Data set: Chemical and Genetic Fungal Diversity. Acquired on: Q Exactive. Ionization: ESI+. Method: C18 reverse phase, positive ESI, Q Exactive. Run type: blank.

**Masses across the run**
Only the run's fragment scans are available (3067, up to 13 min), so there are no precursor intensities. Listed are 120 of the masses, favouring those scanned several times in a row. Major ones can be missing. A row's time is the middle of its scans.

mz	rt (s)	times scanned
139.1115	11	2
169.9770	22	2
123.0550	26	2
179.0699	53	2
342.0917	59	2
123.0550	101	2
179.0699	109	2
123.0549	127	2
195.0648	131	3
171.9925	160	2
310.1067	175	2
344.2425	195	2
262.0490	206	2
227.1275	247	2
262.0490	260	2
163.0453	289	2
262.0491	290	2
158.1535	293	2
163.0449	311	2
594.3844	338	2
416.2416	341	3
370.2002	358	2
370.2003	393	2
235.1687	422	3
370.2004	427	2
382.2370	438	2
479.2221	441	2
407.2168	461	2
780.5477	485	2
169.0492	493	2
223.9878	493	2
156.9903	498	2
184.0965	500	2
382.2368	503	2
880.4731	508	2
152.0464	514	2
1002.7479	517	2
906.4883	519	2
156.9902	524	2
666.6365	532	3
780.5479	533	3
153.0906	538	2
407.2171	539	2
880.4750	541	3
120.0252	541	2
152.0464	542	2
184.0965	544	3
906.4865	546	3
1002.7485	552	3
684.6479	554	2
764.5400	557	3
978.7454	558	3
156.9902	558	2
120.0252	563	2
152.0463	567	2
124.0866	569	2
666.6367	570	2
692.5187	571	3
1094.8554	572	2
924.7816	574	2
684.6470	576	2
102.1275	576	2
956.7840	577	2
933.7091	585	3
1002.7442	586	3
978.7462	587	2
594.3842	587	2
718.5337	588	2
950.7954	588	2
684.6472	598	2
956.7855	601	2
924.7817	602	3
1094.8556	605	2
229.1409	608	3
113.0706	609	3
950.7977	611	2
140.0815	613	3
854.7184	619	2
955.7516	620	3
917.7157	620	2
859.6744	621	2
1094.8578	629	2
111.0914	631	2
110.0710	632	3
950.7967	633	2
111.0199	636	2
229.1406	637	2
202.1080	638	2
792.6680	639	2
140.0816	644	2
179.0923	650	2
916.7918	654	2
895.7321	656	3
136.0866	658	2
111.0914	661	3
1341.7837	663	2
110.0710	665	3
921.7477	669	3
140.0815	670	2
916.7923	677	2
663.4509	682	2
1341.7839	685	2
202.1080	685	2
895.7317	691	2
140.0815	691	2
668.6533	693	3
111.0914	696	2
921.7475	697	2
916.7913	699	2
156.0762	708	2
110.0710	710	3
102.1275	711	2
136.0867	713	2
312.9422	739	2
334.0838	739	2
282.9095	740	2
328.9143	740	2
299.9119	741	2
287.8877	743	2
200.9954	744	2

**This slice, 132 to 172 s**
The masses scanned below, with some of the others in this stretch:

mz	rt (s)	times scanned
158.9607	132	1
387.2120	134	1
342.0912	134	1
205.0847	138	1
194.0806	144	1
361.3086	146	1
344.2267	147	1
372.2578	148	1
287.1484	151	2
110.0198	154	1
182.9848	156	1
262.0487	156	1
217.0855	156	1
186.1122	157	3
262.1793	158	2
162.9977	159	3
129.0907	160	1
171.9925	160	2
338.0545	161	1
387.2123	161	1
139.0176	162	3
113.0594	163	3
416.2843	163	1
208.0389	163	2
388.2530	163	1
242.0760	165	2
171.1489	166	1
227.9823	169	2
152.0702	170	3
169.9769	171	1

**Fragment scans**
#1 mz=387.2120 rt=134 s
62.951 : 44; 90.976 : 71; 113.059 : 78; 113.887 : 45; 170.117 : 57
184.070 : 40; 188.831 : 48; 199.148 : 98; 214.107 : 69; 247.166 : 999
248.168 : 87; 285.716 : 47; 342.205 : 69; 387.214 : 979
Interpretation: Ion formula probably C21H32NaO5+. Confidence 0.50.
Peak assignments: 387.214 C21H32NaO5+ precursor; 247.166 C14H24NaO2+ (loss of C7H8O3); 199.148 C15H19+ (loss of C6H13NaO5); 113.059 C6H9O2+

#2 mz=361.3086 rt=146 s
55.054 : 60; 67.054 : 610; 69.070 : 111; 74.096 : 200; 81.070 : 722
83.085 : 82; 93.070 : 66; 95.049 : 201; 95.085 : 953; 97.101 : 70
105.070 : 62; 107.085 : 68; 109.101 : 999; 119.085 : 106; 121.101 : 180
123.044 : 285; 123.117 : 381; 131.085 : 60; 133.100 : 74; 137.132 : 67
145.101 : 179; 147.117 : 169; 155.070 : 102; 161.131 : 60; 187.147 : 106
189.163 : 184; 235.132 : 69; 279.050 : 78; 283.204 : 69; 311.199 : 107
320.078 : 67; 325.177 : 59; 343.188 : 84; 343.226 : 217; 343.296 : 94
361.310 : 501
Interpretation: Tentatively the lipid FA 24:4 (C24H40O2, [M+H]+). Confidence 0.73.
Peak assignments: 361.310 C24H41O2+ precursor; 189.163 C14H21+ (loss of C10H20O2); 187.147 C14H19+ (loss of C10H22O2); 161.131 C12H17+; 147.117 C11H15+; 145.101 C11H13+; 137.132 C10H17+; 133.100 C10H13+; 131.085 C10H11+; 123.117 C9H15+; 123.044 C7H7O2+; 121.101 C9H13+; 119.085 C9H11+; 109.101 C8H13+; 107.085 C8H11+; 105.070 C8H9+; 97.101 C7H13+; 95.085 C7H11+; 95.049 C6H7O+; 93.070 C7H9+; 83.085 C6H11+; 81.070 C6H9+; 69.070 C5H9+; 67.054 C5H7+; 55.054 C4H7+

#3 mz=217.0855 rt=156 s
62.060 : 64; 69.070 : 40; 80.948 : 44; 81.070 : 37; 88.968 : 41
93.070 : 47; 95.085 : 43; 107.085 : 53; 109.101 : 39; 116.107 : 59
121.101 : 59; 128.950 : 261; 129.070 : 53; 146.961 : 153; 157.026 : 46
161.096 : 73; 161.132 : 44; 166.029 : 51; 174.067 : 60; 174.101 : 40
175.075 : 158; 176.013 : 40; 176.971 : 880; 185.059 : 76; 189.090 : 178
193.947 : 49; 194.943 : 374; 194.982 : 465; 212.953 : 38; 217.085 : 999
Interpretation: Composition C13H13O3+; not identified further. Another ion of the same compound would help confirm this. Much of the strong signal is not assigned to this ion.

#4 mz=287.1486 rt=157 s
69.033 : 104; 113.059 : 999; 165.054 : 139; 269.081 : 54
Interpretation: Tentatively C=C(C)C(=O)OCCOCCOCCOC(=O)C(=C)C (C14H22O6, [M+H]+). Confidence 0.69.
Chance of each structure for C14H22O6 [M+H]+: C=C(C)C(=O)OCCOCCOCCOC(=O)C(=C)C, p=0.69; none of these, p=0.31
Peak assignments: 113.059 C6H9O2+ (loss of C8H14O4); 69.033 C4H5O+

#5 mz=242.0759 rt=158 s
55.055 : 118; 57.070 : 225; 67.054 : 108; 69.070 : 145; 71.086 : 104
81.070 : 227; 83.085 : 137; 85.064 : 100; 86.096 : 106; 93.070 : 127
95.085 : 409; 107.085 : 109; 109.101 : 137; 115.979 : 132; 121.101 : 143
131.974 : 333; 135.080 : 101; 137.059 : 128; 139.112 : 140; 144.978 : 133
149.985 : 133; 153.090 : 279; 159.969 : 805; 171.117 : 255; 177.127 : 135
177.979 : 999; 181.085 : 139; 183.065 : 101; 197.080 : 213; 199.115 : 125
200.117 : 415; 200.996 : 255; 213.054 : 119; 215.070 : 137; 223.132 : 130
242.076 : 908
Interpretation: Ion formula probably C9H12N3O5+. Possibly formed in the source.

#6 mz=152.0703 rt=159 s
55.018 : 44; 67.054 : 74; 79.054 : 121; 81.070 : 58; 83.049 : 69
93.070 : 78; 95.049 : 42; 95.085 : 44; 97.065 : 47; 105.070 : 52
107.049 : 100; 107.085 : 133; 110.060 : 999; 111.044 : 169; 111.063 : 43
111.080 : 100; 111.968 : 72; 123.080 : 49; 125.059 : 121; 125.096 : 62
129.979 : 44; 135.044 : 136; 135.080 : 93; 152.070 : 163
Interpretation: Likely formula C8H9NO2 ([M+H]+, ion C8H10NO2+). Confidence 0.88.
Chance of each structure for C8H9NO2 [M+H]+: Acetaminophen, CC(=O)Nc1ccc(O)cc1, p=0.26; 3-Acetamidophenol, CC(=O)Nc1cccc(O)c1, p=0.04; none of these, p=0.70
Peak assignments: 152.070 C8H10NO2+ precursor; 135.044 C8H7O2+ (loss of NH3); 125.059 C7H9O2+ (loss of HCN); 111.044 C6H7O2+ (loss of C2H3N); 110.060 C6H8NO+ (loss of C2H2O); 107.049 C7H7O+ (loss of CH3NO); 97.065 C6H9O+ (loss of C2HNO); 95.049 C6H7O+ (loss of C2H3NO); 93.070 C7H9+ (loss of CHNO2); 83.049 C5H7O+ (loss of C3H3NO); 81.070 C6H9+ (loss of C2HNO2); 79.054 C6H7+ (loss of C2H3NO2); 67.054 C5H7+ (loss of C3H3NO2); 55.018 C3H3O+ (loss of C5H7NO)

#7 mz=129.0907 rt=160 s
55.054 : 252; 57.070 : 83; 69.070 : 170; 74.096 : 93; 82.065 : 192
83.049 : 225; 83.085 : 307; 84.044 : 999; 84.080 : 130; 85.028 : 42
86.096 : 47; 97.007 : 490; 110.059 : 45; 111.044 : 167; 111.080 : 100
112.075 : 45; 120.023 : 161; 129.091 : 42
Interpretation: Neutral losses: H2O to 111.080, CH2O2 to 83.085, C2H6O to 83.049, C2H4O2 to 69.070. By mass alone: 111.080 C7H11O+, 84.080 C5H10N+, 84.044 C4H6NO+, 83.085 C6H11+, 83.049 C5H7O+, 82.065 C5H8N+, 69.070 C5H9+, 57.070 C4H9+, 55.054 C4H7+. No confident formula. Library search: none.

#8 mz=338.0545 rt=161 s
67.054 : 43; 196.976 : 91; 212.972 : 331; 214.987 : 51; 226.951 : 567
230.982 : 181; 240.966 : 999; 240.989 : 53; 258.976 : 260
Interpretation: Reads as inorganic or metal-containing ion. Confidence 0.80.

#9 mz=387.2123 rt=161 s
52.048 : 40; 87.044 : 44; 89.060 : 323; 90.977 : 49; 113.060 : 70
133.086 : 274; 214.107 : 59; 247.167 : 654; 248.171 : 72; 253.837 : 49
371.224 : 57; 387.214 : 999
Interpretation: By mass alone: 133.086 C6H13O3+, 113.060 C6H9O2+, 89.060 C4H9O2+, 87.044 C4H7O2+. No confident formula. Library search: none.

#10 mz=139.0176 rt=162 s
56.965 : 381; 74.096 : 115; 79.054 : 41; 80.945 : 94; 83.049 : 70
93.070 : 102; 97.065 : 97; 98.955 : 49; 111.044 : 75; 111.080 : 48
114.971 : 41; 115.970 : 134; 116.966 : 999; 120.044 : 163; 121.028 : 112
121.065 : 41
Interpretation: No confident formula. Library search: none.

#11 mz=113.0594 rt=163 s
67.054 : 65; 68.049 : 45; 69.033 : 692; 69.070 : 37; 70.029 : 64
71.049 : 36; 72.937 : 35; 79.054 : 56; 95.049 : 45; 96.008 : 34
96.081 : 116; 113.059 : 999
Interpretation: Tentatively (Hydroxyethyl)methacrylate, C=C(C)C(=O)OCCO (C6H10O3, [M+H-H2O]+). Confidence 0.66.
Chance of each structure for C6H10O3 [M+H-H2O]+: (Hydroxyethyl)methacrylate, C=C(C)C(=O)OCCO, p=0.66; none of these, p=0.34
Peak assignments: 113.059 C6H9O2+ precursor; 95.049 C6H7O+ (loss of H2O); 71.049 C4H7O+ (loss of C2H2O); 69.070 C5H9+ (loss of CO2); 69.033 C4H5O+ (loss of C2H4O); 67.054 C5H7+ (loss of CH2O2)

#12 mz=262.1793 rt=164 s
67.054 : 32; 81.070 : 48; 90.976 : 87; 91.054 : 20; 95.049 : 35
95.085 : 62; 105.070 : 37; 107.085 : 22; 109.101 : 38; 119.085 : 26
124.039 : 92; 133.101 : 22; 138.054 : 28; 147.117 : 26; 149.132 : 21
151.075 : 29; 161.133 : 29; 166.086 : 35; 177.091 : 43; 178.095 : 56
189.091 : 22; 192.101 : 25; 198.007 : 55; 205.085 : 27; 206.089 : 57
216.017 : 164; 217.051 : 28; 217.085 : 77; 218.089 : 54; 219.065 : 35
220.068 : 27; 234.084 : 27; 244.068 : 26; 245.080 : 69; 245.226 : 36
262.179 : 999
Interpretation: Composition C16H24NO2+; not identified further. A better scan would help confirm this.

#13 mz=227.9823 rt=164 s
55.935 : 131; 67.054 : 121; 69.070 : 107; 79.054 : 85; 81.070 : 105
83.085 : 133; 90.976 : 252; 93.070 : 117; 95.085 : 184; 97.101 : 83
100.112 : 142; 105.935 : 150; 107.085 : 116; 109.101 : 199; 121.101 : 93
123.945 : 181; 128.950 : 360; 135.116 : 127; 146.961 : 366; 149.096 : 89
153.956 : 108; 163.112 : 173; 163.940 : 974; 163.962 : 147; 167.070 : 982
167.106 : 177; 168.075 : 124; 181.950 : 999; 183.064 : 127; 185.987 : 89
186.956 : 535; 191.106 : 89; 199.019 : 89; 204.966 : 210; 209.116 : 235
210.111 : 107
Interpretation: Reads as iron adduct ion (FeC6H8N2O4+). Confidence 0.87.

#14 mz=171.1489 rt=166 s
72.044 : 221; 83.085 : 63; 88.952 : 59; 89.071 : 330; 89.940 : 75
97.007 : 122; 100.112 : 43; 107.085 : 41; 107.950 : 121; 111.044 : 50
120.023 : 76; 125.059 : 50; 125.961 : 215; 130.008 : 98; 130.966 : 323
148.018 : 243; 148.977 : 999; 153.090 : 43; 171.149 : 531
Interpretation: Ion formula probably C9H19N2O+. Much of the strong signal is not assigned to this ion.

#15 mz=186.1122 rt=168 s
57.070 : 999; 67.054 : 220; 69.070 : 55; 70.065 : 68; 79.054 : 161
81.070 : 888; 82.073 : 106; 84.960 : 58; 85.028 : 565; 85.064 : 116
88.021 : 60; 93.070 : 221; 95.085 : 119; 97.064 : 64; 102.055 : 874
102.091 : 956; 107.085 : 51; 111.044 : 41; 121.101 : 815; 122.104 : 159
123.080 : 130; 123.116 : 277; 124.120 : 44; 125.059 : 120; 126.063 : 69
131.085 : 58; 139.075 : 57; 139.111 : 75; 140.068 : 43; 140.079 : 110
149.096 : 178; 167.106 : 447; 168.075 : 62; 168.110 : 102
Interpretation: Likely formula C9H15NO3 ([M+H]+, ion C9H16NO3+). Confidence 0.82.
Chance of each structure for C9H15NO3 [M+H]+: CC(=O)CC(=O)NC(=O)CC(C)C (in silico), p=0.07; 2-methyl-N-(3-oxobutanoyl)butanamide, CCC(C)C(=O)NC(=O)CC(C)=O, p=0.06; N-(3-oxobutanoyl)pentanamide, CCCCC(=O)NC(=O)CC(C)=O, p=0.04; none of these, p=0.83
Peak assignments: 139.075 C8H11O2+ (loss of CH5NO); 125.059 C7H9O2+ (loss of C2H7NO); 123.080 C8H11O+ (loss of CH5NO2); 111.044 C6H7O2+ (loss of C3H9NO); 107.085 C8H11+ (loss of CH5NO3); 102.091 C5H12NO+ (loss of C4H4O2); 102.055 C4H8NO2+ (loss of C5H8O); 97.064 C6H9O+ (loss of C3H7NO2); 95.085 C7H11+ (loss of C2H5NO3); 93.070 C7H9+ (loss of C2H7NO3); 85.064 C5H9O+ (loss of C4H7NO2); 85.028 C4H5O2+ (loss of C5H11NO); 81.070 C6H9+ (loss of C3H7NO3); 79.054 C6H7+ (loss of C3H9NO3); 70.065 C4H8N+ (loss of C5H8O3); 69.070 C5H9+ (loss of C4H7NO3); 67.054 C5H7+ (loss of C4H9NO3); 57.070 C4H9+ (loss of C5H7NO3)

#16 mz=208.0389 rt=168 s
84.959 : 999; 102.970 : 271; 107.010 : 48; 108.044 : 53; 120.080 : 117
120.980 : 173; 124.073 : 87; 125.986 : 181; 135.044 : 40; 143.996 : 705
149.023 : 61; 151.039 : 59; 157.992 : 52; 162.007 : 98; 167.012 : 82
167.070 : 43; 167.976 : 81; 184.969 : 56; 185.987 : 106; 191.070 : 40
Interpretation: Reads as calcium adduct ion (CaC7H10N3O2+). Confidence 0.63.

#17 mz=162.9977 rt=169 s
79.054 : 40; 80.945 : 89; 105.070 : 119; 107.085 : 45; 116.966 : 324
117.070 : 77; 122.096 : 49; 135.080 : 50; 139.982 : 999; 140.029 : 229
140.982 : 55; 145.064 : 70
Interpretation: Reads as inorganic or metal-containing ion. A better scan would help confirm this. Confidence 0.78.

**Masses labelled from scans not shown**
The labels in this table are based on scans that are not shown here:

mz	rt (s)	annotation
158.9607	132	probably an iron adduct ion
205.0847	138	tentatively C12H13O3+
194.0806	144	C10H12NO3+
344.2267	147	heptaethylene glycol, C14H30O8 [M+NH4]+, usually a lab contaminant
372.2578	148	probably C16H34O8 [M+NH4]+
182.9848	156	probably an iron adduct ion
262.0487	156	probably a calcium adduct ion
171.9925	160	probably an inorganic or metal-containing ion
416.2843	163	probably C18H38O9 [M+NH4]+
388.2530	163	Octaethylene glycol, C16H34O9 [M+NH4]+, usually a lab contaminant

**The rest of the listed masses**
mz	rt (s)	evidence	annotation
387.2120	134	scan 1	tentatively C21H32NaO5+
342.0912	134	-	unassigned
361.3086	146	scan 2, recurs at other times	tentatively FA 24:4, C24H40O2 [M+H]+ (perhaps background, or a peak's tail)
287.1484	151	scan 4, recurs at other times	tentatively C=C(C)C(=O)OCCOCCOCCOC(=O)C(=C)C, C14H22O6 [M+H]+, usually a lab contaminant (perhaps background, or a peak's tail)
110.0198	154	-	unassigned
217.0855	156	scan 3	probably C13H13O3+ (the spectrum may be mixed)
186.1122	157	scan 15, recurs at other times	probably C9H15NO3 [M+H]+ (perhaps background, or a peak's tail)
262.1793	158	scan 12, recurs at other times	probably C16H24NO2+ (perhaps background, or a peak's tail)
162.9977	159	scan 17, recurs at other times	probably an inorganic or metal-containing ion (perhaps background, or a peak's tail)
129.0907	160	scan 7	unassigned
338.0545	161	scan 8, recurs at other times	probably an inorganic or metal-containing ion (perhaps background, or a peak's tail)
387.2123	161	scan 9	unassigned
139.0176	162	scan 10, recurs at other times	unassigned (perhaps background, or a peak's tail)
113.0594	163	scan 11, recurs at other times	tentatively (Hydroxyethyl)methacrylate, C6H10O3 [M+H-H2O]+, usually a lab contaminant (perhaps background, or a peak's tail)
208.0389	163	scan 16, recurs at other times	probably a calcium adduct ion (perhaps background, or a peak's tail)
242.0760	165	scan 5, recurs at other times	tentatively C9H12N3O5+ (perhaps background, or a peak's tail)
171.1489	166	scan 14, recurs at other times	tentatively C9H19N2O+ (the spectrum may be mixed) (perhaps background, or a peak's tail)
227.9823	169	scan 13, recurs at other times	probably an iron adduct ion (perhaps background, or a peak's tail)
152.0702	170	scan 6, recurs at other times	probably C8H9NO2 [M+H]+ (perhaps background, or a peak's tail)
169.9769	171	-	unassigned